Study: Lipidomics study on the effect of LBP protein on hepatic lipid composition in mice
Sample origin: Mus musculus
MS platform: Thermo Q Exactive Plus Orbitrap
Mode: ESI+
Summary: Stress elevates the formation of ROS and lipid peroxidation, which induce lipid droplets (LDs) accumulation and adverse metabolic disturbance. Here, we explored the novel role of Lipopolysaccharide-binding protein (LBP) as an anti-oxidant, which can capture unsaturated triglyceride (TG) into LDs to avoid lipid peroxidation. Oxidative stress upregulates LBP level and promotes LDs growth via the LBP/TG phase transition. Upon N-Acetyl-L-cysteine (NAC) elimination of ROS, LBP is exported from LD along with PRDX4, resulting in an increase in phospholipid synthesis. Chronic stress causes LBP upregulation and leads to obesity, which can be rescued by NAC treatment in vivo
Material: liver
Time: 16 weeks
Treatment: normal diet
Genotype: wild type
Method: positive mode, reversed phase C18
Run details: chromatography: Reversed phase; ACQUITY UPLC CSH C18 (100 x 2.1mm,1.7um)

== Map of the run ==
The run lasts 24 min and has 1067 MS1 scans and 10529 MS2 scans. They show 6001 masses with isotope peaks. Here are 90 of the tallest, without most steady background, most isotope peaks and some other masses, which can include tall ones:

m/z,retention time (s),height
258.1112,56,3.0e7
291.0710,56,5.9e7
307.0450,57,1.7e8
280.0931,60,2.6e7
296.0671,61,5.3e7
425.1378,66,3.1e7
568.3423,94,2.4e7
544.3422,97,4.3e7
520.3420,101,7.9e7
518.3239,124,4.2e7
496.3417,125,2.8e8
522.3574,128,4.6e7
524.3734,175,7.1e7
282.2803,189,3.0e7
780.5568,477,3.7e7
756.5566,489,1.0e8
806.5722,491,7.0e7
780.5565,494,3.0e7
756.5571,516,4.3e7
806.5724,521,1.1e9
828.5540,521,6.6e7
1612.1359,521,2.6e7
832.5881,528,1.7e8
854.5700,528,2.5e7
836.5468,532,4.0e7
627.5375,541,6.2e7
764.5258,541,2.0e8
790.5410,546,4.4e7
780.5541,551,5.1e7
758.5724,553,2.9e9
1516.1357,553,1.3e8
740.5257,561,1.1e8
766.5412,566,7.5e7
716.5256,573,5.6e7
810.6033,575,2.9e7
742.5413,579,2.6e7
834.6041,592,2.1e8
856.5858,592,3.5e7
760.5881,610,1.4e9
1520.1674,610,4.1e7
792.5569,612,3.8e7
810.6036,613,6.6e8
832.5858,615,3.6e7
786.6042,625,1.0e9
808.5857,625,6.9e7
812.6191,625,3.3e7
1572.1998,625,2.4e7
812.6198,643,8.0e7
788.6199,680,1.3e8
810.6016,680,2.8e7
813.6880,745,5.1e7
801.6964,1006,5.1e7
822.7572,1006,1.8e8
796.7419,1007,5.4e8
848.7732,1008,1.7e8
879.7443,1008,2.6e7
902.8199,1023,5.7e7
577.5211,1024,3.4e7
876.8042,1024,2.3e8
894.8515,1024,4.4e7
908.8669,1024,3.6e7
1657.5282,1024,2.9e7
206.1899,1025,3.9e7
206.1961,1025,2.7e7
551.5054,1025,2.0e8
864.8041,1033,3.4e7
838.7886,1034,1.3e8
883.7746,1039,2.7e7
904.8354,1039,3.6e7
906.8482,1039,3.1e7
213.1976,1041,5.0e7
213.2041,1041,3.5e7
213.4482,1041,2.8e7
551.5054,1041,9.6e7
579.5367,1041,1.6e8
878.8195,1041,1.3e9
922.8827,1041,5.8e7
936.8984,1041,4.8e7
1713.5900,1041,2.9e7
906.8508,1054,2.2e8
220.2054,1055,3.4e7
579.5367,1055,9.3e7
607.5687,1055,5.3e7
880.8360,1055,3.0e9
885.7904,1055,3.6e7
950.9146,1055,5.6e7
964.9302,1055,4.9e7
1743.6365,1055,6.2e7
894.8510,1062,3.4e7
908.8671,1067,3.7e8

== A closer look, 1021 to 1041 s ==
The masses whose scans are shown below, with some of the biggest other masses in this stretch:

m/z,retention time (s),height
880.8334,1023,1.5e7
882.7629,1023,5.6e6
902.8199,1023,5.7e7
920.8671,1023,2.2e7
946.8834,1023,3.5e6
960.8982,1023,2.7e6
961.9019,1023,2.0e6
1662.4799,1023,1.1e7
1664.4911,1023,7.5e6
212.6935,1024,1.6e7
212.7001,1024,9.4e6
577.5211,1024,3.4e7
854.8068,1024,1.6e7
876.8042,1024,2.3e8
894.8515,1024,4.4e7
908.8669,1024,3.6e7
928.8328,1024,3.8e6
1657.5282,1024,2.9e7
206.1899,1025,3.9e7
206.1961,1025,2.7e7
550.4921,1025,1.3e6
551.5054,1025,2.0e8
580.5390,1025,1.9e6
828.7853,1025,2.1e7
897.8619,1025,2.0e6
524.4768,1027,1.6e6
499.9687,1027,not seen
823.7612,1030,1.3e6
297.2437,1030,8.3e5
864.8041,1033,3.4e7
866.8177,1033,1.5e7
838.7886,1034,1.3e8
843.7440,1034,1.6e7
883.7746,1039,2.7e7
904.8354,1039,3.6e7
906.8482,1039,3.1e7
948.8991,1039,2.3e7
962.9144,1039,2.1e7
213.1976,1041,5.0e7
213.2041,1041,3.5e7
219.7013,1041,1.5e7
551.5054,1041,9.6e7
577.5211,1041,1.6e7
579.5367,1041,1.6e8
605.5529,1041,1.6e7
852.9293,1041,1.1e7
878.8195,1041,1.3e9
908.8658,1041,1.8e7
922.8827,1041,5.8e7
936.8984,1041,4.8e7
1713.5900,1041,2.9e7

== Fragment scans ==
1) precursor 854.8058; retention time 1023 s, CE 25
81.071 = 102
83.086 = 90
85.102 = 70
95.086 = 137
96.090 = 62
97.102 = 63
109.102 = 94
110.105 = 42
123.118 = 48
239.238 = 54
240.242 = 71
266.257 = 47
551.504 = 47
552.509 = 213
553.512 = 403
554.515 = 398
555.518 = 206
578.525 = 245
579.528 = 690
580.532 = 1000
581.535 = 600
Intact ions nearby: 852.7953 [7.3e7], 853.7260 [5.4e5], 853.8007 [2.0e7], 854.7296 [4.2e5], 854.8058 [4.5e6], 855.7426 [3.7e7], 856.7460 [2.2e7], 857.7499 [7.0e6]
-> Small ions: 109.102 C8H13+, 97.102 C7H13+, 95.086 C7H11+, 85.102 C6H13+, 83.086 C6H11+, 81.071 C6H9+.

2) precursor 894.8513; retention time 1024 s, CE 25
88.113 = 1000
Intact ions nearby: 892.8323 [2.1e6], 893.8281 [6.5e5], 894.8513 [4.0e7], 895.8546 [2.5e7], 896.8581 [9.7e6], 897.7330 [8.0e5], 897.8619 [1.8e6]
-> Best ion formula, uncertain: C56H112NO6+. A better scan would help confirm this.

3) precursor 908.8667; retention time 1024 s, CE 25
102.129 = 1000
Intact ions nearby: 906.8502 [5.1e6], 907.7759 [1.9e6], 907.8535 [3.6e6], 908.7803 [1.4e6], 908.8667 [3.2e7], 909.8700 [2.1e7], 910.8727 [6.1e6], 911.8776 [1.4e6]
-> Best ion formula, uncertain: C57H114NO6+. Likely class: Glycerolipids.

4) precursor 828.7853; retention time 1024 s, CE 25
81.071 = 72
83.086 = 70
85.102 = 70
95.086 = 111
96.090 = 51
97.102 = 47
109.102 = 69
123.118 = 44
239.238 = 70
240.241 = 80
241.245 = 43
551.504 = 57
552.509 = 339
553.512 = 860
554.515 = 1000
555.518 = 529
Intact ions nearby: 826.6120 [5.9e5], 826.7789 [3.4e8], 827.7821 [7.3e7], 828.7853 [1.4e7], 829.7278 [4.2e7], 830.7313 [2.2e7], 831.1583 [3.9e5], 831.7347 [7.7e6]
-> Best ion formula, uncertain: C54H102NO4+. This ion alone may not settle the call.
Assigned peaks:
- m/z 555.518 C38H67O2+
- m/z 123.118 C9H15+
- m/z 109.102 C8H13+
- m/z 97.102 C7H13+
- m/z 95.086 C7H11+
- m/z 85.102 C6H13+
- m/z 83.086 C6H11+
- m/z 81.071 C6H9+

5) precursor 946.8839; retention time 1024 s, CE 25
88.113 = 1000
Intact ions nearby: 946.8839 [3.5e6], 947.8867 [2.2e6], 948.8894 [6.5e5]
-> Best ion formula, uncertain: C60H116NO6+. A better scan would help confirm this.

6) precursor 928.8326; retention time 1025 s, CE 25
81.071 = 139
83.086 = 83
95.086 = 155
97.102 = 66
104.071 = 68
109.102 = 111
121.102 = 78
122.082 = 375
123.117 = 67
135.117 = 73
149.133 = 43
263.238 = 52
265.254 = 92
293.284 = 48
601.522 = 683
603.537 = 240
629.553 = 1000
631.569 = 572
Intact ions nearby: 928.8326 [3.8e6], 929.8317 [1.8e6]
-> Composition C59H110NO6+; not identified further.

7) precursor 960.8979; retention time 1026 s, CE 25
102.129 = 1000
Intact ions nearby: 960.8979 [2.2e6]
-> Best ion formula, uncertain: C61H118NO6+.

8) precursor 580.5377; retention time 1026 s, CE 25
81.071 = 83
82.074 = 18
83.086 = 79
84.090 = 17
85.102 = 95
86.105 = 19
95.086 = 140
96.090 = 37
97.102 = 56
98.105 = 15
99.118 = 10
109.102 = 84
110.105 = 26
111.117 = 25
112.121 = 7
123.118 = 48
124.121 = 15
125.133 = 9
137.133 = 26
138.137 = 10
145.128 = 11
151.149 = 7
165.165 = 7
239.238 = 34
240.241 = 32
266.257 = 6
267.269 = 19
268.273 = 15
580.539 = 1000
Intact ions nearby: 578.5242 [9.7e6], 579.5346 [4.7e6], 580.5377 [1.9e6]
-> Small ions: 151.149 C11H19+, 137.133 C10H17+, 125.133 C9H17+, 123.118 C9H15+, 111.117 C8H15+, 109.102 C8H13+, 99.118 C7H15+, 97.102 C7H13+, 95.086 C7H11+, 85.102 C6H13+, 83.086 C6H11+, 81.071 C6H9+.

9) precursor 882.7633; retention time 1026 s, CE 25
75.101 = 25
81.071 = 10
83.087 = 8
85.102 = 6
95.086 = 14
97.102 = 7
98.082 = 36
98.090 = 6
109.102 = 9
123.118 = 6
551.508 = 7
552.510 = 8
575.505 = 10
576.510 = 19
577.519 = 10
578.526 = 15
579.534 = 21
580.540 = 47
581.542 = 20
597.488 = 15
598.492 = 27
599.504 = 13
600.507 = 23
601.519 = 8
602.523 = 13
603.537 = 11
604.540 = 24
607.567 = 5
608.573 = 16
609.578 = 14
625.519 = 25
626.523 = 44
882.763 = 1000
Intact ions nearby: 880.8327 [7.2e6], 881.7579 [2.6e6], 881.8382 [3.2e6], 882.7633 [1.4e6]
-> Composition C55H102NaO6+; not identified further. What was isolated is the M+1 isotope of that ion.

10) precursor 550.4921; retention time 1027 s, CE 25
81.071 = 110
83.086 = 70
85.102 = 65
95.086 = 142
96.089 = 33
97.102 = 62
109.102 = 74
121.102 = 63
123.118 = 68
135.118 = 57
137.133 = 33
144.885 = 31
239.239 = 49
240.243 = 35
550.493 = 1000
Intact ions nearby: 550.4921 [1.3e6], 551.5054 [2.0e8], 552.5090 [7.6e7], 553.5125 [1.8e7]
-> Small ions: 135.118 C10H15+, 123.118 C9H15+, 121.102 C9H13+, 109.102 C8H13+, 97.102 C7H13+, 95.086 C7H11+, 85.102 C6H13+, 83.086 C6H11+, 81.071 C6H9+.

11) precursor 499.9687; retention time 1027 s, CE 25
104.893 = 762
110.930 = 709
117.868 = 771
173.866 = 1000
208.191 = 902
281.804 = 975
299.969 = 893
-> Likely inorganic or metal-containing ion.

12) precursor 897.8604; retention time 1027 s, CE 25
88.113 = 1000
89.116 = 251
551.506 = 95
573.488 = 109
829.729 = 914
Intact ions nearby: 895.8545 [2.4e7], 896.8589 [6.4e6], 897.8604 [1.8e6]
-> Best ion formula, uncertain: C55H113N2O6+. This ion alone may not settle the call.

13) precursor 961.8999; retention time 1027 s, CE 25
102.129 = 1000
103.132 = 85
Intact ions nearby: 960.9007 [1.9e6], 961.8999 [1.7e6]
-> Best ion formula, uncertain: C61H118NO6+. What was isolated is the M+1 isotope of that ion.

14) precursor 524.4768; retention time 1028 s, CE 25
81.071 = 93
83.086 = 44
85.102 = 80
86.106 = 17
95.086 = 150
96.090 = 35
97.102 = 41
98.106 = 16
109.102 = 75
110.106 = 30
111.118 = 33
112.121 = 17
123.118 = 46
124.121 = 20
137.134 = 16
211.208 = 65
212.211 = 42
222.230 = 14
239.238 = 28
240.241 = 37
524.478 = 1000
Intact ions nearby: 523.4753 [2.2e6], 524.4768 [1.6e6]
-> Small ions: 137.134 C10H17+, 123.118 C9H15+, 111.118 C8H15+, 109.102 C8H13+, 97.102 C7H13+, 95.086 C7H11+, 85.102 C6H13+, 83.086 C6H11+, 81.071 C6H9+.

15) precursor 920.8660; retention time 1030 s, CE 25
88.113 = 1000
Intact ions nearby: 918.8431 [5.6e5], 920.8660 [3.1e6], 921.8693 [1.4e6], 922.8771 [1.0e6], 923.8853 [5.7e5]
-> Best ion formula, uncertain: C58H114NO6+. A better scan would help confirm this.

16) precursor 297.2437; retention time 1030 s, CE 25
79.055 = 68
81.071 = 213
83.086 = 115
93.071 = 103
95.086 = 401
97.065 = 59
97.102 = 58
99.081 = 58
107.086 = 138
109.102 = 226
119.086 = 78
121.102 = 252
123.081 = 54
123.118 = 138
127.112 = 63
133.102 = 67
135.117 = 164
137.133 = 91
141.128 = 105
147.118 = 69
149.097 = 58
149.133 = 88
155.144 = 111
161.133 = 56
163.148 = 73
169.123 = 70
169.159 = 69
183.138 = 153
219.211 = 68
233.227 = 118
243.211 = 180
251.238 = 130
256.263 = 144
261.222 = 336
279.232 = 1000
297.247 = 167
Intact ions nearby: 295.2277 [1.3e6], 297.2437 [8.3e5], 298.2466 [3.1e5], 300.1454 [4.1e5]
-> Composition C18H33O3+; not identified further.
Assigned peaks:
- m/z 297.247 C18H33O3+ (precursor)
- m/z 251.238 C17H31O+
- m/z 169.123 C10H17O2+
- m/z 161.133 C12H17+
- m/z 155.144 C10H19O+
- m/z 149.133 C11H17+
- m/z 149.097 C10H13O+
- m/z 147.118 C11H15+
- m/z 141.128 C9H17O+
- m/z 137.133 C10H17+
- m/z 135.117 C10H15+
- m/z 133.102 C10H13+
- m/z 127.112 C8H15O+
- m/z 123.118 C9H15+
- m/z 123.081 C8H11O+
- m/z 121.102 C9H13+
- m/z 119.086 C9H11+
- m/z 109.102 C8H13+
- m/z 107.086 C8H11+
- m/z 99.081 C6H11O+
- m/z 97.102 C7H13+
- m/z 97.065 C6H9O+
- m/z 95.086 C7H11+
- m/z 93.071 C7H9+
- m/z 83.086 C6H11+
- m/z 81.071 C6H9+
- m/z 79.055 C6H7+

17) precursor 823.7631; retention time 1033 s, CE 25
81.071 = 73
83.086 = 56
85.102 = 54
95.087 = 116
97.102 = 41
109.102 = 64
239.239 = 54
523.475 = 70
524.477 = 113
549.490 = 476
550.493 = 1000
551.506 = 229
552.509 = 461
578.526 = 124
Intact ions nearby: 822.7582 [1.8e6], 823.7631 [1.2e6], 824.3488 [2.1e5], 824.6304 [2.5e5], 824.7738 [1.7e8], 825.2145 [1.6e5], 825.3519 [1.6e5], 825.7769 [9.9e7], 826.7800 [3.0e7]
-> Composition C51H100NO6+; not identified further. What was isolated is the M+1 isotope of that ion.

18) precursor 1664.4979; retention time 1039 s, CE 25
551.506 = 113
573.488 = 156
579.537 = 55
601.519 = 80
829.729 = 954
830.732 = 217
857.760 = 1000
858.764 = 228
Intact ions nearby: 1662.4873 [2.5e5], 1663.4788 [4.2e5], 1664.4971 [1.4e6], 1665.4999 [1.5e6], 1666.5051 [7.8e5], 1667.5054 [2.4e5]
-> Best ion formula, uncertain: C104H200NaO12+. This ion alone may not settle the call. Some main peaks are unassigned, so the spectrum may be mixed.

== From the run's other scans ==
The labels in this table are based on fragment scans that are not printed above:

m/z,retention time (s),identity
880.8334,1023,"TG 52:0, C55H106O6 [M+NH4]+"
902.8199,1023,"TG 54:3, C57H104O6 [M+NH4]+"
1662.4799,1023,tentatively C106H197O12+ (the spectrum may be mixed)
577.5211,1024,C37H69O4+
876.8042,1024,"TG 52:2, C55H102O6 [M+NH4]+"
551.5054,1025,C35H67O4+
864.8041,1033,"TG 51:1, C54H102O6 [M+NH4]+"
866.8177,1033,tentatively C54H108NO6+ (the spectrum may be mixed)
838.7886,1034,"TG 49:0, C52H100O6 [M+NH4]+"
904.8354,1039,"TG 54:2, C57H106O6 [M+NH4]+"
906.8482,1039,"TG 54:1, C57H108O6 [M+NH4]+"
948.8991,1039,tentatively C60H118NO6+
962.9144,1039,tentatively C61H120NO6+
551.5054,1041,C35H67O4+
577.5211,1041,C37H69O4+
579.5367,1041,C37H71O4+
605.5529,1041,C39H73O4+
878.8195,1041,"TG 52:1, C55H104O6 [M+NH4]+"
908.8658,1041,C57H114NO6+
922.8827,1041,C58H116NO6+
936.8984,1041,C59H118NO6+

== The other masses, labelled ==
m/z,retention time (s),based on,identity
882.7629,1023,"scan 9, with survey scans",probably an isotope peak of 881.7595
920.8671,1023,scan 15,tentatively C58H114NO6+
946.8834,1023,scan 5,tentatively C60H116NO6+
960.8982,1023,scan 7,tentatively C61H118NO6+
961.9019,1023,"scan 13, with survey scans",probably an isotope peak of 960.8982
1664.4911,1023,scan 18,tentatively C104H200NaO12+ (the spectrum may be mixed)
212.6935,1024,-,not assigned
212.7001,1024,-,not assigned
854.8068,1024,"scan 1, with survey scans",probably an isotope peak of 850.7885
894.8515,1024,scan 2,tentatively C56H112NO6+
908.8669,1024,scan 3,tentatively C57H114NO6+
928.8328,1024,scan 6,probably C59H110NO6+
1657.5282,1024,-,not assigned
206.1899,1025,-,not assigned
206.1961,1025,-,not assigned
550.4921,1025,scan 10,not assigned
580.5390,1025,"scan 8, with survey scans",probably an isotope peak of 579.5308
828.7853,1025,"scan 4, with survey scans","probably an isotope peak of 824.7734, and not the ion that its scan alone suggests"
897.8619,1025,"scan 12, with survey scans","probably an isotope peak of 894.8515, and not the ion that its scan alone suggests"
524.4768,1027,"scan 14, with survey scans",probably an isotope peak of 523.4744
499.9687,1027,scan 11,"probably an inorganic or metal-containing ion (not in the survey scan, so doubtful)"
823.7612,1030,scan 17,perhaps an isotope peak of C51H100NO6+
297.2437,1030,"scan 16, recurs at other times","C18H33O3+ (perhaps background, or a peak's tail)"
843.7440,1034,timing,probably [M+Na]+ of the molecule that gives 838.7886 (TG 49:0)
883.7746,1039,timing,probably [M+Na]+ of the molecule that gives 878.8195 (TG 52:1)
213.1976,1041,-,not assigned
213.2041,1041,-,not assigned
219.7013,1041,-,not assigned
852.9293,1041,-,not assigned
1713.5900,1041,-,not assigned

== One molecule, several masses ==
- At 1034 s, 2 masses probably come from one molecule, TG 49:0 (C52H100O6): 838.7886 [M+NH4]+ and 843.7440 [M+Na]+.
- At 1041 s, 2 masses probably come from one molecule, TG 52:1 (C55H104O6): 878.8195 [M+NH4]+ and 883.7746 [M+Na]+.